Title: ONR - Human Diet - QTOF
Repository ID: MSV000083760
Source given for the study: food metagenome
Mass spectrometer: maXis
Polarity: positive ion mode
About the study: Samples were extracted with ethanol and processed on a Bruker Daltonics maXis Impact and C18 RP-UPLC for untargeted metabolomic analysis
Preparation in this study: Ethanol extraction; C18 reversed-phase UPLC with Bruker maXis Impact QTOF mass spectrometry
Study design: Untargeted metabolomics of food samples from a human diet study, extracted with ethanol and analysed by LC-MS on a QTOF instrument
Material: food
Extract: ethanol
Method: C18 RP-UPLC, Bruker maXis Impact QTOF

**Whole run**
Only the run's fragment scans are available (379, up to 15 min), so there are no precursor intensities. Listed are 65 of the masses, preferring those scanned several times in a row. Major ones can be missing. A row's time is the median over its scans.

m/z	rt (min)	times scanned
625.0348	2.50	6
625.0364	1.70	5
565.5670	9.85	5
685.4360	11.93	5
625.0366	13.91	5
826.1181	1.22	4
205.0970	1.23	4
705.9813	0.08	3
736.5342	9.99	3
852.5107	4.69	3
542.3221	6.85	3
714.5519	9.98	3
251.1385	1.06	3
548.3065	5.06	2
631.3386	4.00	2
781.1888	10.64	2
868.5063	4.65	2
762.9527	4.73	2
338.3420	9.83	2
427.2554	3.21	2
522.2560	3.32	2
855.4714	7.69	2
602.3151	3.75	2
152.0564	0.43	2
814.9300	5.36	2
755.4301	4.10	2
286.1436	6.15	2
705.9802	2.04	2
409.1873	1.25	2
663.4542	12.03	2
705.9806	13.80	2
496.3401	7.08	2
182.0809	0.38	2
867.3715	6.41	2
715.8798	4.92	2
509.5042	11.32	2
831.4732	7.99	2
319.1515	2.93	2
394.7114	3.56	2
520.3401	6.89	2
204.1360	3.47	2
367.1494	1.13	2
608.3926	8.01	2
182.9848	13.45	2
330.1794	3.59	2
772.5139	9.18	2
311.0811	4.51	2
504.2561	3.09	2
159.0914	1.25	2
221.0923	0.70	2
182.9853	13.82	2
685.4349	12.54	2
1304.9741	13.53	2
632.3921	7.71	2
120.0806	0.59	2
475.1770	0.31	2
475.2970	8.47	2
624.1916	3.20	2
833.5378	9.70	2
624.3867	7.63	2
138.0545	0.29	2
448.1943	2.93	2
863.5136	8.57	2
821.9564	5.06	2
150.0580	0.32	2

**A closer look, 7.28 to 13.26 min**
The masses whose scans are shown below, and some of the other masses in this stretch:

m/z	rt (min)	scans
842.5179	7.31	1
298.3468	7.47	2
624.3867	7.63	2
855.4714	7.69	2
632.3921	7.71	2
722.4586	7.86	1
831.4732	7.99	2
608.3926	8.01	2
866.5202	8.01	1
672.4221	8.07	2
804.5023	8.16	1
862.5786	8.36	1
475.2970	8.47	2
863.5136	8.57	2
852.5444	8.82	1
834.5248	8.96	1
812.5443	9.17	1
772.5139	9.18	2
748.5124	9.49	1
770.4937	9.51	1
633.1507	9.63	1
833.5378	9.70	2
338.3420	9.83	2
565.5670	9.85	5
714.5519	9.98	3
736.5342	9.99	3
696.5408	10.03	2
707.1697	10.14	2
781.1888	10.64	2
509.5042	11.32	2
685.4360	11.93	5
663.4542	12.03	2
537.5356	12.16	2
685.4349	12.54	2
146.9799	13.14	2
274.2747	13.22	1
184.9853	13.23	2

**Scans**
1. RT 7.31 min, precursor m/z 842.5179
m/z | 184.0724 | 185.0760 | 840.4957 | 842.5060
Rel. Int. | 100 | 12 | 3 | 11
Tentative composition C44H77NO12P+.
Possible structures for C44H76NO12P [M+H]+ (probability):
  CCCCCC(O)C=CC1C(O)CC(O)C1CC=CCC(=O)OC(COC(=O)CCCCCCCCc1oc(CCC)c(C)c1C)COP(=O)([O-])OCC[N+](C)(C)C: 23%
  CC=CC=CC(=O)OCCCCCCCCCCCC(=O)OCC(COP(=O)([O-])OCC[N+](C)(C)C)OC(=O)CCCCCCCCCCCOC(=O)C=CC=CC: 6%
  CCCCCC(O)C=CC1C(O)CC(O)C1CC=CCC(=O)OCC(COP(=O)([O-])OCC[N+](C)(C)C)OC(=O)CCCCCCCCc1oc(CCC)c(C)c1C: 4%
  something else: 67%
Peaks:
  184.0724 C5H15NO4P+

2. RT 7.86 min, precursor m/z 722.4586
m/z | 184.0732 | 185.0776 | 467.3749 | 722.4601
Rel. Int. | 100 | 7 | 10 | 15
A weak lead: PC 28:2;O3, C36H68NO11P, [M+H]+.
Peaks:
  184.0732 C5H15NO4P+
  467.3749 C28H51O5+
  722.4601 precursor

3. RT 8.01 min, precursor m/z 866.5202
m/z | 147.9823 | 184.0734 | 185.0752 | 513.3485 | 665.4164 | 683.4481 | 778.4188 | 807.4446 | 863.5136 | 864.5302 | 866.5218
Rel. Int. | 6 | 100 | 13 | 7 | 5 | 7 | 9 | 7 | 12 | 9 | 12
Tentative composition C46H77NO12P+.
Possible structures for C46H76NO12P [M+H]+ (probability):
  CCC=CCC(O)C=CC=CC=CC=CC(O)C(O)CCCC(=O)OCC(COP(=O)([O-])OCC[N+](C)(C)C)OC(=O)CCCCCCCCc1oc(CCC)c(C)c1C: 21%
  CCC=CCC(O)C=CC=CC=CC=CC(O)C(O)CCCC(=O)OC(COC(=O)CCCCCCCCc1oc(CCC)c(C)c1C)COP(=O)([O-])OCC[N+](C)(C)C: 20%
  something else: 59%
Peaks:
  184.0734 C5H15NO4P+
  513.3485 C32H50O3P+
  665.4164 C37H62O8P+
  807.4446 C43H68O12P+ loss of C3H9N
  866.5218 precursor

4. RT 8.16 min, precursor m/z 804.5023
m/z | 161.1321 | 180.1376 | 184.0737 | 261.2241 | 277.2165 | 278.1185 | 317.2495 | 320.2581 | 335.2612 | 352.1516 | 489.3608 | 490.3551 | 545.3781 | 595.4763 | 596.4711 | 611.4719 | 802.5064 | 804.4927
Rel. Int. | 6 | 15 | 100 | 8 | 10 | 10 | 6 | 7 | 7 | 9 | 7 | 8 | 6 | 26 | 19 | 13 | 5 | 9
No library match. No confident formula. By mass alone: 161.1321 C12H17+.

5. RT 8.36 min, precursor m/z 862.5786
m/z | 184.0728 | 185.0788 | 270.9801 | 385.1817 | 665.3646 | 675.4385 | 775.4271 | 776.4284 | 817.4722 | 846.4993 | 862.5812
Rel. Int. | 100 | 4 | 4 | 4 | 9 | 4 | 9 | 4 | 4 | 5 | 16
C45H85NO12P+; most likely C45H84NO12P as [M+H]+. No structure assigned. Class: Glycerophospholipids.
Peaks:
  184.0728 C5H15NO4P+
  665.3646 C32H58O12P+
  862.5812 precursor

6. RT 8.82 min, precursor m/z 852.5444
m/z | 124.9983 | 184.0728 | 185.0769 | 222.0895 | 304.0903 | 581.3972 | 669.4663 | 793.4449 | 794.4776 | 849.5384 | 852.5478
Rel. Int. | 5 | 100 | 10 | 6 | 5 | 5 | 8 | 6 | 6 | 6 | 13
Tentative composition C46H79NO11P+. Class: Glycerophospholipids.
Peaks:
  184.0728 C5H15NO4P+
  222.0895 C8H17NO4P+
  581.3972 C33H58O6P+

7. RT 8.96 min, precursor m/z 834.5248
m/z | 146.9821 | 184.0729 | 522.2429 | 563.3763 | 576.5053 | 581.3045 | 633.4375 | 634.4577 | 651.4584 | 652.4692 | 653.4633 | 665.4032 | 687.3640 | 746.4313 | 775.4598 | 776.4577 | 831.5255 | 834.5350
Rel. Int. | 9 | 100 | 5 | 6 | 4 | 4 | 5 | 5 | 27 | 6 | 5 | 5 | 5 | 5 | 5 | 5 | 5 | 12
Tentative composition C44H78NNaO10P+.
Peaks:
  146.9821 C2H5NaO4P+
  746.4313 C39H66NNaO9P+ loss of C5H12O

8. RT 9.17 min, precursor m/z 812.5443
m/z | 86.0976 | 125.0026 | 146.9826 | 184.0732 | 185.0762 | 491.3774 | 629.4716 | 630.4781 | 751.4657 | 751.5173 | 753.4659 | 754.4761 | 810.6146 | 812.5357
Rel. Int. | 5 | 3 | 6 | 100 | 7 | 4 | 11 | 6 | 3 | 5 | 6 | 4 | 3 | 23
Tentative composition C44H79NO10P+. This scan alone may not settle the call.
Peaks:
  184.0732 C5H15NO4P+
  753.4659 C41H70O10P+ loss of C3H9N
  812.5357 precursor

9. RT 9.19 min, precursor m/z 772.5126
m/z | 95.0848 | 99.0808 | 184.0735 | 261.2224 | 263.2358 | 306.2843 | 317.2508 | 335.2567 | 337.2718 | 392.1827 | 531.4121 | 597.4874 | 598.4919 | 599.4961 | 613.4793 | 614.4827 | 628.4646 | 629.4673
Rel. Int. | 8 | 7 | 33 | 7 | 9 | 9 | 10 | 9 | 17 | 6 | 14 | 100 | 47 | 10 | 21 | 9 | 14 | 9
Probably PS 35:3, C41H74NO10P, as [M+H]+.
Peaks:
  95.0848 C7H11+
  99.0808 C6H11O+
  184.0735 C5H15NO4P+
  261.2224 C18H29O+
  263.2358 C18H31O+
  335.2567 C21H35O3+
  337.2718 C21H37O3+
  629.4673 C39H66O4P+

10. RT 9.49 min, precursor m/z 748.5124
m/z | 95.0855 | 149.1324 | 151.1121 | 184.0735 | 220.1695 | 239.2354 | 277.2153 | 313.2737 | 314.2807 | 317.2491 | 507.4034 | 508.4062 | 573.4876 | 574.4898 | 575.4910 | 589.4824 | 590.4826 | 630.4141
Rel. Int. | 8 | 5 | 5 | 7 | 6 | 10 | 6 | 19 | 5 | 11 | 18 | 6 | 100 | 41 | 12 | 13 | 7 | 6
C39H75NO10P+; most likely C39H74NO10P as [M+H]+. No structure assigned. Class: Glycerophospholipids.
Peaks:
  95.0855 C7H11+
  149.1324 C11H17+
  151.1121 C10H15O+
  184.0735 C5H15NO4P+
  220.1695 C14H22NO+
  239.2354 C16H31O+
  277.2153 C18H29O2+
  313.2737 C19H37O3+
  507.4034 C31H55O5+
  573.4876 C37H65O4+
  589.4824 C37H65O5+
  630.4141 C33H61NO8P+

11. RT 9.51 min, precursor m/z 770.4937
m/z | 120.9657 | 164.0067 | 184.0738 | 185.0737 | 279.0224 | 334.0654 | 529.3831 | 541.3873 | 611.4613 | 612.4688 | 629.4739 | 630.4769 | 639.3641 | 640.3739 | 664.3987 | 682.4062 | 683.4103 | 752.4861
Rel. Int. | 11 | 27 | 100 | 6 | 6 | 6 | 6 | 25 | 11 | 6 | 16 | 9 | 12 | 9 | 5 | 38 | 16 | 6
Comes out with scan 10, and together they fit one molecule, C39H74NO10P, as [M+H]+ there and [M+Na]+ here. So this ion is probably C39H74NNaO10P+.
Peaks:
  279.0224 C7H13NaO8P+
  629.4739 C37H66NaO6+
  639.3641 C32H57NaO9P+
  682.4062 C34H62NNaO9P+ loss of C5H12O
  752.4861 C39H72NNaO9P+ loss of H2O

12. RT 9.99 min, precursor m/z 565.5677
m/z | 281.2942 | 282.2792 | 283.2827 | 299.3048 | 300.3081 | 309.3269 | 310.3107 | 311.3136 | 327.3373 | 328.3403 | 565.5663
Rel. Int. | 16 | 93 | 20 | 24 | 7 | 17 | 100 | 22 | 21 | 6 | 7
Tentatively N-[2-(hexadecanoylamino)ethyl]octadecanamide, CCCCCCCCCCCCCCCCCC(=O)NCCNC(=O)CCCCCCCCCCCCCCC or a related isomer (C36H72N2O2, [M+H]+). Class: Fatty Acyls.
Possible structures for C36H72N2O2 [M+H]+ (probability):
  N-[2-(hexadecanoylamino)ethyl]octadecanamide, CCCCCCCCCCCCCCCCCC(=O)NCCNC(=O)CCCCCCCCCCCCCCC: 49%
  something else: 51%
Peaks:
  281.2942 C18H37N2+
  282.2792 C18H36NO+
  299.3048 C18H39N2O+
  309.3269 C20H41N2+
  310.3107 C20H40NO+
  327.3373 C20H43N2O+
  565.5663 precursor

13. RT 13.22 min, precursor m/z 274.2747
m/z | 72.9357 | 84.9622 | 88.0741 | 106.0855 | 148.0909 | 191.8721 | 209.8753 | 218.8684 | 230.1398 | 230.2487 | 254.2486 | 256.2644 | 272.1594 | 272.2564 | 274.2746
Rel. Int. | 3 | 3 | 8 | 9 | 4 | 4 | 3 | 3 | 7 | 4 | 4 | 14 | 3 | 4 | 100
C16H36NO2+; most likely C16H35NO2 as [M+H]+. No structure assigned.

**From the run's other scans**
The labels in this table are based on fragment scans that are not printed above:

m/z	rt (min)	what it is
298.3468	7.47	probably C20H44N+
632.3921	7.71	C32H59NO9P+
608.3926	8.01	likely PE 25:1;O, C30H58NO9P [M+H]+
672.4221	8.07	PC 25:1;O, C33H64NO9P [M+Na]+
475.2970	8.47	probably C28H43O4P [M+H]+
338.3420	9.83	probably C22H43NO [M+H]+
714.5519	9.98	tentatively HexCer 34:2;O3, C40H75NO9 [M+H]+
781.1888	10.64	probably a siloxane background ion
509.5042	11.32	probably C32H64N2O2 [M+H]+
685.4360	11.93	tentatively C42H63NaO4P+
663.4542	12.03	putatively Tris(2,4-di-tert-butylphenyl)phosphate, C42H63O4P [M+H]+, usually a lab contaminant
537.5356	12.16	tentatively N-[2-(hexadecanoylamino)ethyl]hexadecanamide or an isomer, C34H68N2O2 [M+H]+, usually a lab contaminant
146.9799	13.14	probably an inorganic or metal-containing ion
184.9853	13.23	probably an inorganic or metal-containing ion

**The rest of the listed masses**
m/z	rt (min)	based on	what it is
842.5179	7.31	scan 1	tentatively C44H77NO12P+
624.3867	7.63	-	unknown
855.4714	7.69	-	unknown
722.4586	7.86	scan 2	tentatively PC 28:2;O3, C36H68NO11P [M+H]+
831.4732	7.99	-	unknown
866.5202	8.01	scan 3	tentatively C46H77NO12P+
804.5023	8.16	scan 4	unknown
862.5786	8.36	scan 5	probably C45H84NO12P [M+H]+
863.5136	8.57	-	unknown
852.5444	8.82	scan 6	tentatively C46H79NO11P+
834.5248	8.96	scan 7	tentatively C44H78NNaO10P+
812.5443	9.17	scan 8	tentatively C44H79NO10P+
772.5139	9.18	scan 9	likely PS 35:3, C41H74NO10P [M+H]+
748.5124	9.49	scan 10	probably C39H74NO10P [M+H]+
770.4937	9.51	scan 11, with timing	probably [M+Na]+ of the molecule that gives 748.5124 (C39H74NO10P)
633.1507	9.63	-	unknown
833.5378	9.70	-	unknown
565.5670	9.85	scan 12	tentatively N-[2-(hexadecanoylamino)ethyl]octadecanamide or an isomer, C36H72N2O2 [M+H]+, usually a lab contaminant
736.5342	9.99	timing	probably [M+Na]+ of the molecule that gives 714.5519 (tentatively HexCer 34:2;O3)
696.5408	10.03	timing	probably [M+H-H2O]+ of the molecule that gives 714.5519 (tentatively HexCer 34:2;O3)
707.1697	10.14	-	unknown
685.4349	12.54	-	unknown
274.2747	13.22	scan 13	probably C16H35NO2 [M+H]+

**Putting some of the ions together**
- At 9.49 min, 2 masses probably come from one molecule, C39H74NO10P: 748.5124 [M+H]+ and 770.4937 [M+Na]+.
- At 9.98 min, 3 masses probably come from one molecule, tentatively HexCer 34:2;O3 (C40H75NO9): 714.5519 [M+H]+, 736.5342 [M+Na]+ and 696.5408 [M+H-H2O]+.